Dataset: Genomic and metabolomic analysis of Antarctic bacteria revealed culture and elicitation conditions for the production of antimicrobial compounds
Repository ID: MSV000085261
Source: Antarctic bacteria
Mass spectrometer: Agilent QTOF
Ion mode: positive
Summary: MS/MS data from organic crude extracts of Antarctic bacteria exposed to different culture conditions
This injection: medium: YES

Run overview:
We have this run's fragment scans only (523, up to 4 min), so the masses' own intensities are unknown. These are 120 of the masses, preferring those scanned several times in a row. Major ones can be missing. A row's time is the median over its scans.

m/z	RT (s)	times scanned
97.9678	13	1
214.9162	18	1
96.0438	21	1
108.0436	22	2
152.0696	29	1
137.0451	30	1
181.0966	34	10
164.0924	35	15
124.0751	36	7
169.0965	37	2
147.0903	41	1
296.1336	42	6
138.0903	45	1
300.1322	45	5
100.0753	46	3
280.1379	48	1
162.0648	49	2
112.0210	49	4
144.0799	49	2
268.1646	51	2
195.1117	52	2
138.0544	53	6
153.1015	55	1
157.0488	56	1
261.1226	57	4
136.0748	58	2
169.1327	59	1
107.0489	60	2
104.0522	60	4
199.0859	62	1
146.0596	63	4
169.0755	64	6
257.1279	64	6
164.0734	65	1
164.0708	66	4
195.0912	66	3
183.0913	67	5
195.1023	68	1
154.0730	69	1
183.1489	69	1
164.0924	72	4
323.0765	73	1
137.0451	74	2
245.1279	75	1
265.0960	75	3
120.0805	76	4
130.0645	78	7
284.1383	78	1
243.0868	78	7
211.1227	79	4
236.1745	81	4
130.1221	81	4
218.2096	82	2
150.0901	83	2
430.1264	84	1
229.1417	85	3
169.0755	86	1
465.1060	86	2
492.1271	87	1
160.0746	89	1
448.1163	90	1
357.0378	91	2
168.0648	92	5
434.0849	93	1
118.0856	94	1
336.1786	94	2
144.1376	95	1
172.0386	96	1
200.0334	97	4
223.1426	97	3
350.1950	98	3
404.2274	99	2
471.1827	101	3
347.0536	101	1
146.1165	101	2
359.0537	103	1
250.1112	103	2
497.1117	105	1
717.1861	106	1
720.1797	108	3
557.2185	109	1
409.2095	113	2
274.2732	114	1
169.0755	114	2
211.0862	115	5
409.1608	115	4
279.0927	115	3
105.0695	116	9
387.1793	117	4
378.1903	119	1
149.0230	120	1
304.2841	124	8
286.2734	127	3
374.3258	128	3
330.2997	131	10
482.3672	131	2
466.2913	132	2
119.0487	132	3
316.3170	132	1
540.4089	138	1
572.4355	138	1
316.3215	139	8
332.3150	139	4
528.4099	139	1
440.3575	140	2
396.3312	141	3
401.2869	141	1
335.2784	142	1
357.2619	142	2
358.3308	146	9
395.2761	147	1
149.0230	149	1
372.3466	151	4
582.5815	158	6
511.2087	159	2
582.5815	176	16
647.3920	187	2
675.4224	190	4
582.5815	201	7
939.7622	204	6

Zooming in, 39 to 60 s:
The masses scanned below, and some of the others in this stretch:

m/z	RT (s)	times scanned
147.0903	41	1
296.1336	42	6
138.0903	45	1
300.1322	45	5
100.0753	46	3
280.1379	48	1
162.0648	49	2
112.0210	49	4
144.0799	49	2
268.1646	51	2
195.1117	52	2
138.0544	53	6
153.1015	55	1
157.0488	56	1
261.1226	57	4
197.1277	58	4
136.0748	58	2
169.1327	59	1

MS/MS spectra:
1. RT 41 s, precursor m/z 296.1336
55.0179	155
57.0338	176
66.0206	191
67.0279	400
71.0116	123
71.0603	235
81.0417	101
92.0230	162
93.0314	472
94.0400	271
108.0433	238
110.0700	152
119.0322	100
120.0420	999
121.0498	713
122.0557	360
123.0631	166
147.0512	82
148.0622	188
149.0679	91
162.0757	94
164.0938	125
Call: [M+H]+ of C12H17N5O4, probably N6,N6-Dimethyladenosine, CN(C)c1ncnc2c1ncn2C1OC(CO)C(O)C1O.
Peak formulas, by exact mass:
148.0622 C6H6N5+ loss of C6H12O4
110.0700 C5H8N3+ loss of C7H10N2O4
108.0433 C6H6NO+ loss of C6H12N4O3
94.0400 C4H4N3+
92.0230 C4H2N3+
71.0603 C3H7N2+
71.0116 C3H3O2+
67.0279 C3H3N2+
57.0338 C3H5O+
55.0179 C3H3O+
Candidates for C12H17N5O4 [M+H]+, with the chance of each:
N6,N6-Dimethyladenosine, CN(C)c1ncnc2c1ncn2C1OC(CO)C(O)C1O: 75%
not listed: 25%

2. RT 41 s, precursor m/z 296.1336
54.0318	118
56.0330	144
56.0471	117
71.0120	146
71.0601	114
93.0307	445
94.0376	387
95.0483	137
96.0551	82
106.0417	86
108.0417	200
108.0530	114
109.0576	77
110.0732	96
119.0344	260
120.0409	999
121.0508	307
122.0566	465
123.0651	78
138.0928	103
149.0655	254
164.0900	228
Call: [M+H]+ of C12H17N5O4, probably N6,N6-Dimethyladenosine, CN(C)c1ncnc2c1ncn2C1OC(CO)C(O)C1O.
Peak formulas, by exact mass:
121.0508 C5H5N4+ loss of C7H13NO4
96.0551 C4H6N3+
95.0483 C6H7O+
71.0601 C3H7N2+
71.0120 C3H3O2+
Candidates for C12H17N5O4 [M+H]+, with the chance of each:
N6,N6-Dimethyladenosine, CN(C)c1ncnc2c1ncn2C1OC(CO)C(O)C1O: 74%
not listed: 26%

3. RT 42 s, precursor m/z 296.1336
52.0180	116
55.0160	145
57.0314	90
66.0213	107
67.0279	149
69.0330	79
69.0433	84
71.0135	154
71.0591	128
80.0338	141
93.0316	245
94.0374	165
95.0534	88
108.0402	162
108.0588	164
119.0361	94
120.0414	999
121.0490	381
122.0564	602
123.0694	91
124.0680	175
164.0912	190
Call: [M+H]+ of C12H17N5O4, probably N6,N6-Dimethyladenosine, CN(C)c1ncnc2c1ncn2C1OC(CO)C(O)C1O.
Peak formulas, by exact mass:
80.0338 CH6NO3+
71.0591 C3H7N2+
71.0135 C3H3O2+
69.0433 C3H5N2+
69.0330 C4H5O+
67.0279 C3H3N2+
52.0180 C3H2N+
Candidates for C12H17N5O4 [M+H]+, with the chance of each:
N6,N6-Dimethyladenosine, CN(C)c1ncnc2c1ncn2C1OC(CO)C(O)C1O: 74%
not listed: 26%

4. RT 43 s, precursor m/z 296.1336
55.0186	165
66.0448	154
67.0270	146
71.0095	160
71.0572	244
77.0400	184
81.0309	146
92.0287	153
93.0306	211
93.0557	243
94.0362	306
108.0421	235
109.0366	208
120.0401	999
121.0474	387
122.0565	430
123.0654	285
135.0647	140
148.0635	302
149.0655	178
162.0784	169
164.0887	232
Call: [M+H]+ of C12H17N5O4, probably N6,N6-Dimethyladenosine, CN(C)c1ncnc2c1ncn2C1OC(CO)C(O)C1O.
Peak formulas, by exact mass:
93.0557 C3H9O3+
77.0400 C6H5+
55.0186 C3H3O+
Candidates for C12H17N5O4 [M+H]+, with the chance of each:
N6,N6-Dimethyladenosine, CN(C)c1ncnc2c1ncn2C1OC(CO)C(O)C1O: 73%
not listed: 27%

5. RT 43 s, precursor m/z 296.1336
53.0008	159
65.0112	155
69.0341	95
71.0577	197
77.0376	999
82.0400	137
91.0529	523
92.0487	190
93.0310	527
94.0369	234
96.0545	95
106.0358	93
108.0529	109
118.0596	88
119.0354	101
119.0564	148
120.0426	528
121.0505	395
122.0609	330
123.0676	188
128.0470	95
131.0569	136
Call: Ion C12H18N5O4+, likely [M+H]+ of C12H17N5O4; structure open.
Peak formulas, by exact mass:
122.0609 C7H8NO+ loss of C5H10N4O3
119.0354 C5H3N4+ loss of C7H15NO4
118.0596 C3H8N3O2+ loss of C9H10N2O2
96.0545 C4H6N3+
92.0487 C6H6N+
91.0529 C7H7+
82.0400 C3H4N3+
77.0376 C6H5+
69.0341 C4H5O+
53.0008 C3HO+
Candidates for C12H17N5O4 [M+H]+, with the chance of each:
N6,N6-Dimethyladenosine, CN(C)c1ncnc2c1ncn2C1OC(CO)C(O)C1O: 24%
not listed: 76%

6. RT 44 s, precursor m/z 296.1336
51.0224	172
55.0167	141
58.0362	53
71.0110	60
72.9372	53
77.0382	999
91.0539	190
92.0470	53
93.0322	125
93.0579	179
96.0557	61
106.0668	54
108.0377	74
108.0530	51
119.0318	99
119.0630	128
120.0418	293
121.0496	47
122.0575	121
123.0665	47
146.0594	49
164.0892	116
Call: [M+H]+ of C12H17N5O4, probably N6,N6-Dimethyladenosine, CN(C)c1ncnc2c1ncn2C1OC(CO)C(O)C1O. A better scan would help confirm this.
Peak formulas, by exact mass:
146.0594 C9H8NO+ loss of C3H10N4O3
123.0665 C5H7N4+ loss of C7H11NO4
96.0557 C4H6N3+
93.0322 C6H5O+
91.0539 C7H7+
77.0382 C6H5+
55.0167 C3H3O+
51.0224 C4H3+
Candidates for C12H17N5O4 [M+H]+, with the chance of each:
N6,N6-Dimethyladenosine, CN(C)c1ncnc2c1ncn2C1OC(CO)C(O)C1O: 73%
not listed: 27%

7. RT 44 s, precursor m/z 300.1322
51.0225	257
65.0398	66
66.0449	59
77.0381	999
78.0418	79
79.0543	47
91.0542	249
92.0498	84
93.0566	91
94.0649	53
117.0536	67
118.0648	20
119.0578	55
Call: Ion C16H18N3O3+, likely [M+H]+ of C16H17N3O3; structure open.
Peak formulas, by exact mass:
117.0536 C5H9O3+ loss of C11H9N3
94.0649 C6H8N+
92.0498 C6H6N+
91.0542 C7H7+
79.0543 C6H7+
77.0381 C6H5+
65.0398 C5H5+
51.0225 C4H3+

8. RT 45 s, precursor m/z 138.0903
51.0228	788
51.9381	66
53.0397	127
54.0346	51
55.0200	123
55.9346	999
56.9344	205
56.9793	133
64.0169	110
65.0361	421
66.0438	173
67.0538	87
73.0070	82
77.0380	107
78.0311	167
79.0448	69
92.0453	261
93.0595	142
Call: Ion formula C8H12NO+; adduct and structure open. A better scan would help confirm this. Some main peaks are unassigned, so the spectrum may be mixed.

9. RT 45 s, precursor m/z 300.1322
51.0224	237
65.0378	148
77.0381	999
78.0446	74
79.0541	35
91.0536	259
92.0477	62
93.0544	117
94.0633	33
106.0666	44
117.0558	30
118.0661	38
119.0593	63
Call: Ion C16H18N3O3+, likely [M+H]+ of C16H17N3O3; structure open.
Peak formulas, by exact mass:
119.0593 C7H7N2+ loss of C9H11NO3
93.0544 C3H9O3+
92.0477 C6H6N+
91.0536 C7H7+
77.0381 C6H5+
65.0378 C5H5+
51.0224 C4H3+

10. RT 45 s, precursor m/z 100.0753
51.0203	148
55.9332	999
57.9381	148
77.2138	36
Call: Ion formula C5H10NO+; adduct and structure open. Some main peaks are unassigned, so the spectrum may be mixed.

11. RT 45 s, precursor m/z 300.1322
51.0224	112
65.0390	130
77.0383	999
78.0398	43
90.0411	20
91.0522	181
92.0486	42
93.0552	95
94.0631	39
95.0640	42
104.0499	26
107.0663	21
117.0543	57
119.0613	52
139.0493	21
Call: Ion C16H18N3O3+, likely [M+H]+ of C16H17N3O3; structure open.
Peak formulas, by exact mass:
119.0613 C7H7N2+ loss of C9H11NO3
117.0543 C5H9O3+ loss of C11H9N3
93.0552 C3H9O3+
92.0486 C6H6N+
77.0383 C6H5+
65.0390 C5H5+
51.0224 C4H3+

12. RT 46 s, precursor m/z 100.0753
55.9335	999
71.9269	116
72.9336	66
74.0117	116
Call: Best ion formula, uncertain: C5H10NO+. Some main peaks are unassigned, so the spectrum may be mixed.

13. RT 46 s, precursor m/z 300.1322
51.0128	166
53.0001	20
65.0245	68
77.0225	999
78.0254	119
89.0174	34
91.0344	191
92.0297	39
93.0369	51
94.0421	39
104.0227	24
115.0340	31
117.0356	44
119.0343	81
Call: Ion C16H18N3O3+, likely [M+H]+ of C16H17N3O3; structure open. A better scan would help confirm this.
Peak formulas, by exact mass:
77.0225 C2H5O3+
65.0245 CH5O3+

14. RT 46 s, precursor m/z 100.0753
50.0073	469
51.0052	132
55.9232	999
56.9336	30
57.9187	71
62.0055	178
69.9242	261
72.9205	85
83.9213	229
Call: Best ion formula, uncertain: C5H10NO+. Some main peaks are unassigned, so the spectrum may be mixed.

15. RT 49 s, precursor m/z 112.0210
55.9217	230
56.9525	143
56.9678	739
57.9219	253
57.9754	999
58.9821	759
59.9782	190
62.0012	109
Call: Likely inorganic or metal-containing ion. A better scan would help confirm this.

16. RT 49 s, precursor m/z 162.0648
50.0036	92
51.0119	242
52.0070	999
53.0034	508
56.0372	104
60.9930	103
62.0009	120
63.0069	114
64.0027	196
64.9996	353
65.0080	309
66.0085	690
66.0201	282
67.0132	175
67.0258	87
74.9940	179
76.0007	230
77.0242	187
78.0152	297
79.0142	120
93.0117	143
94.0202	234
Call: Ion C8H8N3O+, likely [M+H]+ of C8H7N3O; structure open. A better scan would help confirm this.
Peak formulas, by exact mass:
62.0009 C4N+ loss of C4H8N2O
53.0034 C3HO+ loss of C5H7N3
50.0036 C3N+ loss of C5H8N2O
Candidates for C8H7N3O [M+H]+, with the chance of each:
1-([1,2,4]triazolo[1,5-a]pyridin-2-yl)ethanone, CC(=O)c1nc2ccccn2n1: 13%
not listed: 87%

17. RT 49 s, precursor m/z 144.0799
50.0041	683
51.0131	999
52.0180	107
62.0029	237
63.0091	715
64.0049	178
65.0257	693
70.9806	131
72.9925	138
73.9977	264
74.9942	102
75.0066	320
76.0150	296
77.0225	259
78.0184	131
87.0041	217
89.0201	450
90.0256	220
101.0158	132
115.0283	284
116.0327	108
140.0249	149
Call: Ion formula C10H10N+; adduct and structure open. A better scan would help confirm this. Some main peaks are unassigned, so the spectrum may be mixed.

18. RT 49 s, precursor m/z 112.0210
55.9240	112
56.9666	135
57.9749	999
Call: Likely inorganic or metal-containing ion.

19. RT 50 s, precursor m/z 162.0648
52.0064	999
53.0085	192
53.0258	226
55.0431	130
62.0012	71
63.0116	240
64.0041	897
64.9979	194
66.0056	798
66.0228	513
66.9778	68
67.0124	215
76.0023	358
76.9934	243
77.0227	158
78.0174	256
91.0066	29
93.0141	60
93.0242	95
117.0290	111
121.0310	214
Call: Best ion formula, uncertain: C8H8N3O+. A better scan would help confirm this. Some main peaks are unassigned, so the spectrum may be mixed.

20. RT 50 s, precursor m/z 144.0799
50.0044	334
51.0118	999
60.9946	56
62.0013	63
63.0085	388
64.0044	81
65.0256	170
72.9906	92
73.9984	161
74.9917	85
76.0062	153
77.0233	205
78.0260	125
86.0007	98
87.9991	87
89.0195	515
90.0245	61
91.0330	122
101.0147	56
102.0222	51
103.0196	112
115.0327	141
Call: Ion formula C10H10N+; adduct and structure open. A better scan would help confirm this. Some main peaks are unassigned, so the spectrum may be mixed.

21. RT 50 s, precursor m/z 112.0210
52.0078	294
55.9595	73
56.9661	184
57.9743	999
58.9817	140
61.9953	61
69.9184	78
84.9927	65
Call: Likely inorganic or metal-containing ion. A better scan would help confirm this.

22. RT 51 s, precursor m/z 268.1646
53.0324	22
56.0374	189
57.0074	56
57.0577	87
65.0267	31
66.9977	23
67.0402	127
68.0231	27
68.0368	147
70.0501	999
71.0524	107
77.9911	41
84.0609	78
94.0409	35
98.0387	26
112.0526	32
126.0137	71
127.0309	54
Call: Best ion formula, uncertain: C13H22N3O3+. A better scan would help confirm this.

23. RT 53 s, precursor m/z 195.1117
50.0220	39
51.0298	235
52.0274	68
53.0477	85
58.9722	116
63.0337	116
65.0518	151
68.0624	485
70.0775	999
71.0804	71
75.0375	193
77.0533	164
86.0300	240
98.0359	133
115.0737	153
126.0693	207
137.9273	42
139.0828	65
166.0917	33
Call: Ion C10H15N2O2+, likely [M+H]+ of C10H14N2O2; structure open. A better scan would help confirm this.
Peak formulas, by exact mass:
115.0737 C6H11O2+ loss of C4H4N2
Candidates for C10H14N2O2 [M+H]+, with the chance of each:
O=C1C2CCCN2C(=O)C2CCCN12: 35%
not listed: 65%

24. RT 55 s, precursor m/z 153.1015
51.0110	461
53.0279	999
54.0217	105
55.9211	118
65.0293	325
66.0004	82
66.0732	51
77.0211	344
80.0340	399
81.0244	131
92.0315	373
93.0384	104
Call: Best ion formula, uncertain: C8H13N2O+. Another ion of the same compound would help confirm this. Some main peaks are unassigned, so the spectrum may be mixed.

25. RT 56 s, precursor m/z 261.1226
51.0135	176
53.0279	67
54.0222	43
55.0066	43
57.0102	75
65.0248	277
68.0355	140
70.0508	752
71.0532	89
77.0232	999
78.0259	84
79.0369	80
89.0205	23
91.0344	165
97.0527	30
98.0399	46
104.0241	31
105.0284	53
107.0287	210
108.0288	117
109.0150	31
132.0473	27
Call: Ion C14H17N2O3+, likely [M+H]+ of C14H16N2O3; structure open. Class: Carboxylic acids and derivatives. A better scan would help confirm this.
Peak formulas, by exact mass:
105.0284 C2H5N2O3+ loss of C12H12
77.0232 C2H5O3+ loss of C12H12N2
Candidates for C14H16N2O3 [M+H]+, with the chance of each:
cyclo(Phe-4-Hyp), O=C1C(Cc2ccccc2)N=C(O)C2CC(O)CN12: 31%
cyclo(-L-Phe-D-6-Hyp), O=C1C(Cc2ccccc2)N=C(O)C2(O)CCCN12: 6%
CC12CCC(=O)N1C(Cc1ccccc1)C(=O)N2O: 6%
O=C1NC(Cc2ccccc2)C(=O)N2CCC(O)C12: 5%
not listed: 52%

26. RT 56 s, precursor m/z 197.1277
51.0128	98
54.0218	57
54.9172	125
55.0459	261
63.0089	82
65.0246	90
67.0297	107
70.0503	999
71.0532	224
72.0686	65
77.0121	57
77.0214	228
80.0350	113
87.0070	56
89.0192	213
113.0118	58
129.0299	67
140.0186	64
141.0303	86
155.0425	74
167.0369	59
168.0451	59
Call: Best ion formula, uncertain: C10H17N2O2+. A better scan would help confirm this. Some main peaks are unassigned, so the spectrum may be mixed.

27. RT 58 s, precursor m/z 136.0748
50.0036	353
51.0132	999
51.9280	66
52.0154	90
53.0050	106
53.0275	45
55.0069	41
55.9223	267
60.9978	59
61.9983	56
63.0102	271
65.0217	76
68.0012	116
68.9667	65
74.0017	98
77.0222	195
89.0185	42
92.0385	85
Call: Best ion formula, uncertain: C8H10NO+. A better scan would help confirm this. Some main peaks are unassigned, so the spectrum may be mixed.

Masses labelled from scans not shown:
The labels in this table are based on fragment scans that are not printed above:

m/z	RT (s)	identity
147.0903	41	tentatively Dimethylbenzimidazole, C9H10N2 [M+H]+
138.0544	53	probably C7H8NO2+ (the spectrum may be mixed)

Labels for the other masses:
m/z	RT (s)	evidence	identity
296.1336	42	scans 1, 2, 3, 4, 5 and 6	likely N6,N6-Dimethyladenosine, C12H17N5O4 [M+H]+
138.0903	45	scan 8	probably C8H12NO+ (the spectrum may be mixed)
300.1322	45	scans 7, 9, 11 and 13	probably C16H17N3O3 [M+H]+
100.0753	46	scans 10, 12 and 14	probably C5H10NO+ (the spectrum may be mixed)
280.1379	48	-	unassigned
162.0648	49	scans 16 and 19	probably C8H7N3O [M+H]+
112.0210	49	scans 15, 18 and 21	probably an inorganic or metal-containing ion
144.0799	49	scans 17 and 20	probably C10H10N+ (the spectrum may be mixed)
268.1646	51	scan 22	tentatively C13H22N3O3+
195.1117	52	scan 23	probably C10H14N2O2 [M+H]+
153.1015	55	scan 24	tentatively C8H13N2O+ (the spectrum may be mixed)
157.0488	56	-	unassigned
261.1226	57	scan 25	probably C14H16N2O3 [M+H]+
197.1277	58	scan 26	tentatively C10H17N2O2+ (the spectrum may be mixed)
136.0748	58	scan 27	tentatively C8H10NO+ (the spectrum may be mixed)
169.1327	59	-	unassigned